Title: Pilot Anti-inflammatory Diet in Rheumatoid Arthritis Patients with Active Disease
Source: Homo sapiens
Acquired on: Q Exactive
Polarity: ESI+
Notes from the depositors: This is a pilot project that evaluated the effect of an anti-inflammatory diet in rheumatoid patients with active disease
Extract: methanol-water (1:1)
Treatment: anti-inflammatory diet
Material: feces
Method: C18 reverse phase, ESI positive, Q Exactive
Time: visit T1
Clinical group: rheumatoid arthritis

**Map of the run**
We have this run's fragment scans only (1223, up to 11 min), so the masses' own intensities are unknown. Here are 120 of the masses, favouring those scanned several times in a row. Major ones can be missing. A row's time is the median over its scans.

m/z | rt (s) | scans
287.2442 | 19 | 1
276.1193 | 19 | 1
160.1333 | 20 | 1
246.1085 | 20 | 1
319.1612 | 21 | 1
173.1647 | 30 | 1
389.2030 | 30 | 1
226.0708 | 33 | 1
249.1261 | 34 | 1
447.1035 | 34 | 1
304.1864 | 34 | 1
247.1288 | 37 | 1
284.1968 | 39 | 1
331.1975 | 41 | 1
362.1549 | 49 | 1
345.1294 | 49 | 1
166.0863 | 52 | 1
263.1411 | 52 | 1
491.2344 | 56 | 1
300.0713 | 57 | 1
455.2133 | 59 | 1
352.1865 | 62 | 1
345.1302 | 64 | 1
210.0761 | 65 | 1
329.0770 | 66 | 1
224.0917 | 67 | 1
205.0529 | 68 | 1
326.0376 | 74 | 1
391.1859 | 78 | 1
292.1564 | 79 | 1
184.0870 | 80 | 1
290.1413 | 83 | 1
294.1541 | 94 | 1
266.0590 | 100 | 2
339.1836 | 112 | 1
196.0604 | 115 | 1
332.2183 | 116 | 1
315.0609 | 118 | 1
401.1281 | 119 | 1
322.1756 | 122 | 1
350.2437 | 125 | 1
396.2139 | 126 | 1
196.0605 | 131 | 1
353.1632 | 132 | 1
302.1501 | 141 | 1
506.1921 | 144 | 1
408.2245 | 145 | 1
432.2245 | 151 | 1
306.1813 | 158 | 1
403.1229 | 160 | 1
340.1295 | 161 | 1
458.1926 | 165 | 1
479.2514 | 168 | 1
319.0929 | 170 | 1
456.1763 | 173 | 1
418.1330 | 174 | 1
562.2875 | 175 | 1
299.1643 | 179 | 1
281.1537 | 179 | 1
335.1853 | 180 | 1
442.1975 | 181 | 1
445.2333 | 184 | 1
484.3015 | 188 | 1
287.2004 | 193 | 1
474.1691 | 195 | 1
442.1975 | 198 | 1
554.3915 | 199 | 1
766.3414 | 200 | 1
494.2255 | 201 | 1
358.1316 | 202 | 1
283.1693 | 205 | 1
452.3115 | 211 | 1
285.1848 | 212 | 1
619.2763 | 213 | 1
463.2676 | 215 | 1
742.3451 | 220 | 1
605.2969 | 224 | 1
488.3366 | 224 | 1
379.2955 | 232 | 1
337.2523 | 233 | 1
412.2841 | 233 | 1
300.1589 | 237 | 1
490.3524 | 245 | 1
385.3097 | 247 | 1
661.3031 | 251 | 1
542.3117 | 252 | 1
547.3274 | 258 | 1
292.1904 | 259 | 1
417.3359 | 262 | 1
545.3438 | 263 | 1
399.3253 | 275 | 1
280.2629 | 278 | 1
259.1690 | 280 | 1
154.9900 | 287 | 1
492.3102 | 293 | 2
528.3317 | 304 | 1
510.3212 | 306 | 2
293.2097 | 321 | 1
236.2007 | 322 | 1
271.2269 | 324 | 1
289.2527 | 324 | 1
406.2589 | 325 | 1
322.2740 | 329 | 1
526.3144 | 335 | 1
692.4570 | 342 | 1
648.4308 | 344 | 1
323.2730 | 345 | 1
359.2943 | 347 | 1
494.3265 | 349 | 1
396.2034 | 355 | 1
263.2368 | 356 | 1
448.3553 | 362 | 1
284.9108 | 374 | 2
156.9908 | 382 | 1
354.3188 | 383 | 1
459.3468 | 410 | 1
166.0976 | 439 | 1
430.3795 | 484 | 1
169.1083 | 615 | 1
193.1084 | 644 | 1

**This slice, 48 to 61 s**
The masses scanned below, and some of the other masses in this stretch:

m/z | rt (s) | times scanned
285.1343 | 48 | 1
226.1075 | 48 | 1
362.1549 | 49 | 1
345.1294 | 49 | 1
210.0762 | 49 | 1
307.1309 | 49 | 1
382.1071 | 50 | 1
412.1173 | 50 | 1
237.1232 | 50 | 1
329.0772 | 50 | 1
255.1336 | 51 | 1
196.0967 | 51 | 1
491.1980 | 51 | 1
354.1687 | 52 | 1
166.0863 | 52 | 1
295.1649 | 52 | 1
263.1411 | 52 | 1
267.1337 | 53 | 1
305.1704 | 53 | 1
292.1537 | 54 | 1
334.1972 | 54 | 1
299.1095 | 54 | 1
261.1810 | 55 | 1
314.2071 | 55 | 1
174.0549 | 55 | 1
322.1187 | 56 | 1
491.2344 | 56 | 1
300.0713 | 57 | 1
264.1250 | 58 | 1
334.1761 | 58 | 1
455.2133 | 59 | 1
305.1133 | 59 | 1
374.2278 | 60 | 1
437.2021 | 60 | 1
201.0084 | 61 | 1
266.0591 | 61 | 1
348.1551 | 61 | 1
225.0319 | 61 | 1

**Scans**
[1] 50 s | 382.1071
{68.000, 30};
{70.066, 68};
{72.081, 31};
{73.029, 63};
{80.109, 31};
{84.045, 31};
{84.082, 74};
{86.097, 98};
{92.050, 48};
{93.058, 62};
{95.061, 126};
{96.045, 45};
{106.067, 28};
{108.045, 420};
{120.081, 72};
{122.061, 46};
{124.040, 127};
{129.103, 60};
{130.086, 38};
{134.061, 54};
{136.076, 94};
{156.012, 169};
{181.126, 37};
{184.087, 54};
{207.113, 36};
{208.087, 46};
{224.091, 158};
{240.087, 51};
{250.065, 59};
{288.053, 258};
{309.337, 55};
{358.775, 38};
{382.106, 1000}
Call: C16H20N3O6S+; most likely C16H19N3O6S as [M+H]+. No structure assigned. (p = 0.96). Class: Benzene and substituted derivatives.
Possible structures for C16H19N3O6S [M+H]+ (probability):
O=S(=O)(Nc1ccccn1)c1ccc(NC2OCC(O)C(O)C2O)cc1 (in silico): 0.22
O=S(=O)(Nc1ccccn1)c1ccc(N=CC(O)C(O)C(O)CO)cc1: 0.05
none of these: 0.73
Fragment ions:
382.106: C16H20N3O6S+ precursor
288.053: C11H14NO6S+ loss of C5H6N2
250.065: C11H12N3O2S+
240.087: C11H14NO5+
224.091: C11H14NO4+
208.087: C13H10N3+
207.113: C11H15N2O2+
184.087: C11H10N3+
156.012: C6H6NO2S+
136.076: C8H10NO+
134.061: C8H8NO+
130.086: C6H12NO2+
129.103: C6H13N2O+
124.040: C6H6NO2+
122.061: C7H8NO+
120.081: C8H10N+
108.045: C6H6NO+
96.045: C5H6NO+
95.061: C5H7N2+
93.058: C6H7N+•
92.050: C6H6N+
86.097: C5H12N+
84.082: C5H10N+
84.045: C4H6NO+
73.029: C3H5O2+
72.081: C4H10N+
70.066: C4H8N+

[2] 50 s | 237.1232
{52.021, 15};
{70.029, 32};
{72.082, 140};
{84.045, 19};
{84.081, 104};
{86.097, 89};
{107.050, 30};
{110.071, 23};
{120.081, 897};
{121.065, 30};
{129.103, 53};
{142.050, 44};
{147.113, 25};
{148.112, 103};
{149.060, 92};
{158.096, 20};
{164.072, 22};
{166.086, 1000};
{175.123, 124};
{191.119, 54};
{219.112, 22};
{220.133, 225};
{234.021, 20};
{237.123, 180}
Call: C12H17N2O3+; most likely C12H16N2O3 as [M+H]+. No structure assigned. (p = 0.97). Class: Carboxylic acids and derivatives.
Possible structures for C12H16N2O3 [M+H]+ (probability):
Ala-phe, CC(N)C(=O)NC(Cc1ccccc1)C(=O)O: 0.26
beta-Ala-Phe, NCCC(=O)NC(Cc1ccccc1)C(=O)O: 0.05
2-[[2-(methylamino)acetyl]amino]-3-phenylpropanoic acid, CNCC(=O)NC(Cc1ccccc1)C(=O)O (in silico): 0.03
none of these: 0.66
Fragment ions:
237.123: C12H17N2O3+ precursor
191.119: C11H15N2O+ loss of CH2O2
175.123: C11H15N2+ loss of CH2O3
166.086: C9H12NO2+ loss of C3H5NO
149.060: C9H9O2+ loss of C3H8N2O
148.112: C10H14N+ loss of C2H3NO3
142.050: C6H8NO3+ loss of C6H9N
129.103: C6H13N2O+
120.081: C8H10N+
86.097: C5H12N+
84.081: C5H10N+
72.082: C4H10N+

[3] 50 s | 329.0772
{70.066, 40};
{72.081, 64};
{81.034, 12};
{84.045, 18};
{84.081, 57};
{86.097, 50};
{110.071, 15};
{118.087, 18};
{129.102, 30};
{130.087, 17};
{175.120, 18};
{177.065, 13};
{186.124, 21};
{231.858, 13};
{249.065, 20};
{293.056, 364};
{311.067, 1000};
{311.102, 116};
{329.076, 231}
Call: C16H13N2O6+; most likely C16H12N2O6 as [M+H]+. No structure assigned. (p = 0.91).
Possible structures for C16H12N2O6 [M+H]+ (probability):
Actinocin, Cc1c2oc3c(C)ccc(C(=O)O)c3nc-2c(C(=O)O)c(N)c1=O: 0.21
O=C(O)c1cc(N=CC=Nc2ccc(O)c(C(=O)O)c2)ccc1O: 0.11
O=C(O)c1cccc(N=CC=Nc2cccc(C(=O)O)c2O)c1O: 0.07
O=C(O)c1cc(C=NN=Cc2ccc(O)c(C(=O)O)c2)ccc1O: 0.06
none of these: 0.55
Fragment ions:
329.076: C16H13N2O6+ precursor
311.067: C16H11N2O5+ loss of H2O
293.056: C16H9N2O4+ loss of 2 H2O

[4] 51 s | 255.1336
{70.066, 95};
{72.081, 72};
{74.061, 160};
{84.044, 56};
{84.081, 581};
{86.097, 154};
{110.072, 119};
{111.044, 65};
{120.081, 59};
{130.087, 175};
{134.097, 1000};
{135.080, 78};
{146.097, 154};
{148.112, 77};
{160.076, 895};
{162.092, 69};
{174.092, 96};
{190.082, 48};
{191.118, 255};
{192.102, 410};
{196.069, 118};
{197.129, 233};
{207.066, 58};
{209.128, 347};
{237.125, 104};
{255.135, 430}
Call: Ion formula C12H19N2O4+; adduct and structure open. (p = 0.99).
Fragment ions:
255.135: C12H19N2O4+ precursor
237.125: C12H17N2O3+ loss of H2O
209.128: C11H17N2O2+ loss of CH2O2
197.129: C10H17N2O2+ loss of C2H2O2
192.102: C11H14NO2+ loss of CH5NO2
191.118: C11H15N2O+ loss of CH2O2 + H2O
174.092: C11H12NO+
162.092: C10H12NO+ loss of C2H7NO3
160.076: C10H10NO+
148.112: C10H14N+
146.097: C10H12N+
135.080: C9H11O+
134.097: C9H12N+
130.087: C6H12NO2+
120.081: C8H10N+
111.044: C6H7O2+
86.097: C5H12N+
84.081: C5H10N+
84.044: C4H6NO+
74.061: C3H8NO+
72.081: C4H10N+
70.066: C4H8N+

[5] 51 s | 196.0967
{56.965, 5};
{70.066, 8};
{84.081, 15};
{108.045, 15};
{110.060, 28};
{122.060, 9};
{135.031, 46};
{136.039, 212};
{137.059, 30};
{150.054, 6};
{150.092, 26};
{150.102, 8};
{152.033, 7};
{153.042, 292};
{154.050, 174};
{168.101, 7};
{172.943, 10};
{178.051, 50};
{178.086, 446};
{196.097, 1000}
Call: C10H14NO3+; most likely C10H13NO3 as [M+H]+. No structure assigned. (p = 0.97). Class: Benzene and substituted derivatives.
Fragment ions:
196.097: C10H14NO3+ precursor
178.086: C10H12NO2+ loss of H2O
154.050: C7H8NO3+ loss of C3H6
153.042: C7H7NO3+•
150.092: C9H12NO+ loss of CH2O2
137.059: C8H9O2+ loss of C2H5NO
136.039: C7H6NO2+ loss of C3H8O
135.031: C7H5NO2+•
110.060: C6H8NO+ loss of C4H6O2

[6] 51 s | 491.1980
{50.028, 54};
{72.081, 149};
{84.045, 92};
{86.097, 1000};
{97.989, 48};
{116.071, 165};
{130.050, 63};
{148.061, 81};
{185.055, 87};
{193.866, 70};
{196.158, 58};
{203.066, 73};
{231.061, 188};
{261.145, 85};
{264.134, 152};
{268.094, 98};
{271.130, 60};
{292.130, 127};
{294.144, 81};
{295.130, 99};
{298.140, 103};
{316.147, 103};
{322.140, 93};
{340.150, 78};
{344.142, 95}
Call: Tentative composition C19H31N4O11+. (p = 0.56).
Fragment ions:
322.140: C15H20N3O5+
298.140: C13H20N3O5+
292.130: C14H18N3O4+
271.130: C12H19N2O5+
268.094: C11H14N3O5+
264.134: C13H18N3O3+
261.145: C11H21N2O5+
231.061: C8H11N2O6+
203.066: C7H11N2O5+
148.061: C5H10NO4+
130.050: C5H8NO3+
116.071: C5H10NO2+
86.097: C5H12N+
84.045: C4H6NO+
72.081: C4H10N+

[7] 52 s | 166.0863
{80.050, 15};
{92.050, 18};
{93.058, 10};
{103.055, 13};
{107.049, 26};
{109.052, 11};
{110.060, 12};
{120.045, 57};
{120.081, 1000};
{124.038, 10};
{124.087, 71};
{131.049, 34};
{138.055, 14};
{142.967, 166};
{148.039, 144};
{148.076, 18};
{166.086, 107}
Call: Ion formula C9H12NO2+; adduct and structure open. (p = 1.00). Class: Carboxylic acids and derivatives. May be an in-source fragment.
Fragment ions:
166.086: C9H12NO2+ precursor
120.081: C8H10N+ loss of CH2O2
120.045: C7H6NO+ loss of C2H6O

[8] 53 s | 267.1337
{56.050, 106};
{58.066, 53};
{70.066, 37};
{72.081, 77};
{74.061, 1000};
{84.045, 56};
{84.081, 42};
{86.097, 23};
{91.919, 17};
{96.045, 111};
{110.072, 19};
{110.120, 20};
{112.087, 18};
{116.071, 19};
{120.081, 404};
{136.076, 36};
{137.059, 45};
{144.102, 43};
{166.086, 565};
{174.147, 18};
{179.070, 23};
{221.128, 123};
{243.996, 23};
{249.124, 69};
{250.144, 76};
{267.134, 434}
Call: C13H18N2O4, seen as [M+H]+. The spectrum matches H-Thr-Phe-OH, CC(O)C(N)C(=O)NC(Cc1ccccc1)C(=O)O (MSI level 2). Belongs to Carboxylic acids and derivatives.
Fragment ions:
267.134: C13H19N2O4+ precursor
249.124: C13H17N2O3+ loss of H2O
221.128: C12H17N2O2+ loss of CH2O2
179.070: C10H11O3+ loss of C3H8N2O
166.086: C9H12NO2+
137.059: C8H9O2+
136.076: C8H10NO+
120.081: C8H10N+ phenylalanine immonium
116.071: C5H10NO2+
96.045: C5H6NO+
86.097: C5H12N+
84.081: C5H10N+
84.045: C4H6NO+
74.061: C3H8NO+
72.081: C4H10N+
70.066: C4H8N+
58.066: C3H8N+
56.050: C3H6N+

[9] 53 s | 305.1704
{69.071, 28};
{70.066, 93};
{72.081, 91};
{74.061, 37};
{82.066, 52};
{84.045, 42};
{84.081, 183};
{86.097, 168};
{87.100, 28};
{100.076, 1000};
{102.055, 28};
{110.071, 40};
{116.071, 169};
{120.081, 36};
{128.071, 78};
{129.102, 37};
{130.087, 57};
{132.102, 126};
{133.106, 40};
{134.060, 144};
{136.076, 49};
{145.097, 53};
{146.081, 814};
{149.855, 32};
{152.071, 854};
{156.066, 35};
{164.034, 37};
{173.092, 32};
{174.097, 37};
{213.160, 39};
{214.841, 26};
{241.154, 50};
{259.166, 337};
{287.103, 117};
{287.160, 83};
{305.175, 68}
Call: C13H25N2O6+; most likely C13H24N2O6 as [M+H]+. No structure assigned. (p = 0.95). Class: Carboxylic acids and derivatives.
Possible structures for C13H24N2O6 [M+H]+ (probability):
CCC(C)C(NC(=O)C(NC(C)C(=O)O)C(C)O)C(=O)O (in silico): 0.05
CCC(C)C(NC(=O)C(C)NC(C(=O)O)C(C)O)C(=O)O (in silico): 0.05
none of these: 0.90
Fragment ions:
305.175: C13H25N2O6+ precursor
287.160: C13H23N2O5+ loss of H2O
259.166: C12H23N2O4+ loss of CH2O2
152.071: C8H10NO2+
146.081: C6H12NO3+
145.097: C6H13N2O2+
136.076: C8H10NO+
134.060: C8H8NO+
132.102: C6H14NO2+
130.087: C6H12NO2+
128.071: C6H10NO2+
116.071: C5H10NO2+
100.076: C5H10NO+
86.097: C5H12N+
84.081: C5H10N+
84.045: C4H6NO+
82.066: C5H8N+
72.081: C4H10N+
70.066: C4H8N+

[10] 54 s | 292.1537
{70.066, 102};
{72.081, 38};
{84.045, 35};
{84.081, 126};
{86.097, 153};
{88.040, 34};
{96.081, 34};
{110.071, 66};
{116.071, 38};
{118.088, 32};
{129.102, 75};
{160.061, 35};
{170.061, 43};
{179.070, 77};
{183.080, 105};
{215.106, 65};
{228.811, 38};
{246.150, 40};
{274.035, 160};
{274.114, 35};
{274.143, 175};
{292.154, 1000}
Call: Tentative composition C16H22NO4+. (p = 0.66).
Fragment ions:
292.154: C16H22NO4+ precursor
274.143: C16H20NO3+ loss of H2O
246.150: C15H20NO2+ loss of CH2O2
215.106: C14H15O2+ loss of C2H7NO2
183.080: C13H11O+
179.070: C10H11O3+
160.061: C6H10NO4+
116.071: C5H10NO2+
96.081: C6H10N+
88.040: C3H6NO2+
86.097: C5H12N+
84.081: C5H10N+
84.045: C4H6NO+
72.081: C4H10N+
70.066: C4H8N+

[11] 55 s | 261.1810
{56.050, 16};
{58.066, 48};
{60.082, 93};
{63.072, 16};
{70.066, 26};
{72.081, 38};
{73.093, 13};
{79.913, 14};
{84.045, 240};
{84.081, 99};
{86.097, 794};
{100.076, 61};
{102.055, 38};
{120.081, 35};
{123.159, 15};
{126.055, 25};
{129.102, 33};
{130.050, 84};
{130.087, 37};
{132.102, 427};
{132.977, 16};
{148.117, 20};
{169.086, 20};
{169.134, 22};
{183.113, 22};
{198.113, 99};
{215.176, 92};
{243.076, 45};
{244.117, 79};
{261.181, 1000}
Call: Ion formula C12H25N2O4+; adduct and structure open. (p = 0.96). Class: Carboxylic acids and derivatives.
Fragment ions:
261.181: C12H25N2O4+ precursor
215.176: C11H23N2O2+ loss of CH2O2
198.113: C10H16NO3+
132.102: C6H14NO2+
130.087: C6H12NO2+
130.050: C5H8NO3+
129.102: C6H13N2O+
120.081: C8H10N+
102.055: C4H8NO2+
100.076: C5H10NO+
86.097: C5H12N+
84.081: C5H10N+
84.045: C4H6NO+
72.081: C4H10N+
60.082: C3H10N+
58.066: C3H8N+

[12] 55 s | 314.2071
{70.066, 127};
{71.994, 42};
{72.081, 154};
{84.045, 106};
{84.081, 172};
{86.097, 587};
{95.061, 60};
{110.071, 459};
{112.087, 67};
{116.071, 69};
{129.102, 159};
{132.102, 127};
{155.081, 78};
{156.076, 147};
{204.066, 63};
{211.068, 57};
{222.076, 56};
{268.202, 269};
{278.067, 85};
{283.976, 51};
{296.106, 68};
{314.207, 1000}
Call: Ion formula C15H28N3O4+; adduct and structure open. (p = 1.00).
Fragment ions:
314.207: C15H28N3O4+ precursor
268.202: C14H26N3O2+ loss of CH2O2
156.076: C6H10N3O2+
155.081: C7H11N2O2+
132.102: C6H14NO2+
129.102: C6H13N2O+
116.071: C5H10NO2+
112.087: C5H10N3+
110.071: C5H8N3+
95.061: C5H7N2+
86.097: C5H12N+
84.081: C5H10N+
84.045: C4H6NO+
72.081: C4H10N+
70.066: C4H8N+

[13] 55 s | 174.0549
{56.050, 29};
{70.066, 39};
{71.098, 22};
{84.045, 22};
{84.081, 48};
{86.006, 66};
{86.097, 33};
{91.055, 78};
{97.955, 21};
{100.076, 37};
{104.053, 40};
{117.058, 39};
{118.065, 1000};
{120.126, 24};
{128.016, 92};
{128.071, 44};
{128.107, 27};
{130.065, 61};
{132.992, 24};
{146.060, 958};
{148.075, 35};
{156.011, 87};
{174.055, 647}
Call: Ion formula C10H8NO2+; adduct and structure open. (p = 1.00).
Fragment ions:
174.055: C10H8NO2+ precursor
146.060: C9H8NO+ loss of CO
130.065: C9H8N+ loss of CO2
118.065: C8H8N+ loss of C2O2
91.055: C7H7+ loss of C3HNO2

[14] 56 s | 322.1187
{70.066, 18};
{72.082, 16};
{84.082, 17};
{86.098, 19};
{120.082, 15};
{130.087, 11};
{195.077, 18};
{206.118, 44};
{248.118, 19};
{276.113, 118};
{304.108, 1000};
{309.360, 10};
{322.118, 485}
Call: C18H16N3O3+; most likely C18H15N3O3 as [M+H]+. No structure assigned. (p = 0.87).
Possible structures for C18H15N3O3 [M+H]+ (probability):
Brevianamide M, O=C1NC(O)c2nc3ccccc3c(=O)n2C1Cc1ccccc1: 0.50
O=C1C2=C(C3=NCCc4c[nH]c1c43)C1(C=CC(=O)C3OC31)CCN2 (in silico): 0.05
none of these: 0.45
Fragment ions:
322.118: C18H16N3O3+ precursor
304.108: C18H14N3O2+ loss of H2O
276.113: C17H14N3O+ loss of CH2O2

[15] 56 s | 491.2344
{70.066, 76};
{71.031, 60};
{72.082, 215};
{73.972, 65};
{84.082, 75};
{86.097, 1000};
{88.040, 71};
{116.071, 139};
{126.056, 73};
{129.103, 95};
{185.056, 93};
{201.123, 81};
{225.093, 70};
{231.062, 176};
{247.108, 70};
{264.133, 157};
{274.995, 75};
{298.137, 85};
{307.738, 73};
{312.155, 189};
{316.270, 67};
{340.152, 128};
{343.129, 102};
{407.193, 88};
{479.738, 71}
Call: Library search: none. Candidate ion formulas, none certain: C20H35N4O10+, score 0.09. Low-mass fragments fit 129.103 C6H13N2O+, 126.056 C6H8NO2+, 116.071 C5H10NO2+, 88.040 C3H6NO2+, 86.097 C5H12N+, 70.066 C4H8N+. Possible markers: 86.097 (leucine or isoleucine immonium).

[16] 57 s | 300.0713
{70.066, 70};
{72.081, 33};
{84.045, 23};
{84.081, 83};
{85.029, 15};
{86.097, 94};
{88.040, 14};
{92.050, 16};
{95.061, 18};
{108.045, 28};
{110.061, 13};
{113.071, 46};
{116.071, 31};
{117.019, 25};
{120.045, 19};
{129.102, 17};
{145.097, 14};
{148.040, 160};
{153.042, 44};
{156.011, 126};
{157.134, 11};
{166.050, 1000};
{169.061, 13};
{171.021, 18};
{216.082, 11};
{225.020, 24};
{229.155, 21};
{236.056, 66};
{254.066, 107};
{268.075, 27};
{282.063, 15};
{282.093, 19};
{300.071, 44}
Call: C12H14NO8+; most likely C12H13NO8 as [M+H]+. No structure assigned. (p = 0.96).
Fragment ions:
300.071: C12H14NO8+ precursor
254.066: C11H12NO6+ loss of CH2O2
236.056: C11H10NO5+ loss of CH2O2 + H2O
166.050: C8H8NO3+
148.040: C8H6NO2+
84.081: C5H10N+
70.066: C4H8N+

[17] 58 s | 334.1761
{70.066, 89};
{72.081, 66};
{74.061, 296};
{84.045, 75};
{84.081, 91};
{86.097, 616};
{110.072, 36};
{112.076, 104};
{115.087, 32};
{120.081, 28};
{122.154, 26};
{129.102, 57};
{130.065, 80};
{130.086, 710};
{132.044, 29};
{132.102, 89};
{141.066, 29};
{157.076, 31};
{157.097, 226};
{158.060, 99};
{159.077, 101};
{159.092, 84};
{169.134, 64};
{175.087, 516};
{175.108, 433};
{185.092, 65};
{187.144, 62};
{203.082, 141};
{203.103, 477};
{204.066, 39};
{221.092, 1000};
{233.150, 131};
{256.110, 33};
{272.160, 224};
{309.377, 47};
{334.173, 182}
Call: C17H24N3O4+; most likely C17H23N3O4 as [M+H]+. No structure assigned. (p = 0.76).
Possible structures for C17H23N3O4 [M+H]+ (probability):
CC(C)CC(NC(=O)C(N)CC1C(=O)Nc2ccccc21)C(=O)O: 0.14
CC(C)CC(N)C(=O)NC(CC1C(=O)Nc2ccccc21)C(=O)O (in silico): 0.07
none of these: 0.79
Fragment ions:
334.173: C17H24N3O4+ precursor
221.092: C11H13N2O3+
203.103: C8H15N2O4+
203.082: C11H11N2O2+
187.144: C9H19N2O2+
185.092: C8H13N2O3+
175.108: C7H15N2O3+
175.087: C10H11N2O+
169.134: C9H17N2O+
159.092: C10H11N2+
159.077: C6H11N2O3+
158.060: C10H8NO+
157.097: C7H13N2O2+
132.102: C6H14NO2+
130.086: C6H12NO2+
130.065: C9H8N+
129.102: C6H13N2O+
112.076: C6H10NO+
86.097: C5H12N+
84.081: C5H10N+
84.045: C4H6NO+
74.061: C3H8NO+
72.081: C4H10N+
70.066: C4H8N+

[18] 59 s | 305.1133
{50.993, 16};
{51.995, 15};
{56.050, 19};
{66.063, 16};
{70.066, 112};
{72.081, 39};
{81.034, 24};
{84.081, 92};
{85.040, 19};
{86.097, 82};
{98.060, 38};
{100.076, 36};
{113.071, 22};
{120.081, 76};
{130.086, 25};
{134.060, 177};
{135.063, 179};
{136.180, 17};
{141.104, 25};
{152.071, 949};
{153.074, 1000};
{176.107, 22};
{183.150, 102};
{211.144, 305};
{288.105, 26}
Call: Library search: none. Formula: undetermined. Low-mass fragments fit 152.071 C8H10NO2+, 120.081 C8H10N+, 86.097 C5H12N+, 84.081 C5H10N+.

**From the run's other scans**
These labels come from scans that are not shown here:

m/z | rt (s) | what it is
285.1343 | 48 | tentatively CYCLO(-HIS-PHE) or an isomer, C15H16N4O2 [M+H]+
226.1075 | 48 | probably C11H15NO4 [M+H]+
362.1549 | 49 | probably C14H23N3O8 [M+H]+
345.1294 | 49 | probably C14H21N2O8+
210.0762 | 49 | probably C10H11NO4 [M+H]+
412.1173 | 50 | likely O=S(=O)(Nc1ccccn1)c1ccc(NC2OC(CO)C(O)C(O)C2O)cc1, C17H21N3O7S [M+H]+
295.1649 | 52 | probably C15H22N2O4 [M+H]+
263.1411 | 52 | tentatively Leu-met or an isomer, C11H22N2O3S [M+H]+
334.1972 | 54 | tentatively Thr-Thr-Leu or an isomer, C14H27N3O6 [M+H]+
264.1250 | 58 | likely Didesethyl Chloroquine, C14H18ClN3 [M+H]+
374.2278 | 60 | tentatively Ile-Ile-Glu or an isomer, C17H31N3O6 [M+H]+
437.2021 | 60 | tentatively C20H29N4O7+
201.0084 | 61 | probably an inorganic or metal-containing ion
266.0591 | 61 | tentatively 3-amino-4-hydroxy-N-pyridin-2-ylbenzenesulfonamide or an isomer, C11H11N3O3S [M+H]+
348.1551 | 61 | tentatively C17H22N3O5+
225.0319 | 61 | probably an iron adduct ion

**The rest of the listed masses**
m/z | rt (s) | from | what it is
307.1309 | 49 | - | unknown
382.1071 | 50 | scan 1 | probably C16H19N3O6S [M+H]+
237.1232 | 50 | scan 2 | probably C12H16N2O3 [M+H]+
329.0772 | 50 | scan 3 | probably C16H12N2O6 [M+H]+
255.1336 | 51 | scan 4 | C12H19N2O4+
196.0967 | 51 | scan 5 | probably C10H13NO3 [M+H]+
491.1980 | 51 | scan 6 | tentatively C19H31N4O11+
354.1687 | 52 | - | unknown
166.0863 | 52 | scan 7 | C9H12NO2+
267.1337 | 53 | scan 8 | putatively H-Thr-Phe-OH, C13H18N2O4 [M+H]+
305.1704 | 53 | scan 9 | probably C13H24N2O6 [M+H]+
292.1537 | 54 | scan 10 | tentatively C16H22NO4+
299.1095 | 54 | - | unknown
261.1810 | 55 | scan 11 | C12H25N2O4+
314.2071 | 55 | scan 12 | C15H28N3O4+
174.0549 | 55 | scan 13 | C10H8NO2+
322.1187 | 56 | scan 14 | probably C18H15N3O3 [M+H]+
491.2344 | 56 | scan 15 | unknown
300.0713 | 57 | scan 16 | probably C12H13NO8 [M+H]+
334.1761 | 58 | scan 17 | probably C17H23N3O4 [M+H]+
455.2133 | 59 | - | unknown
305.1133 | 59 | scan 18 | unknown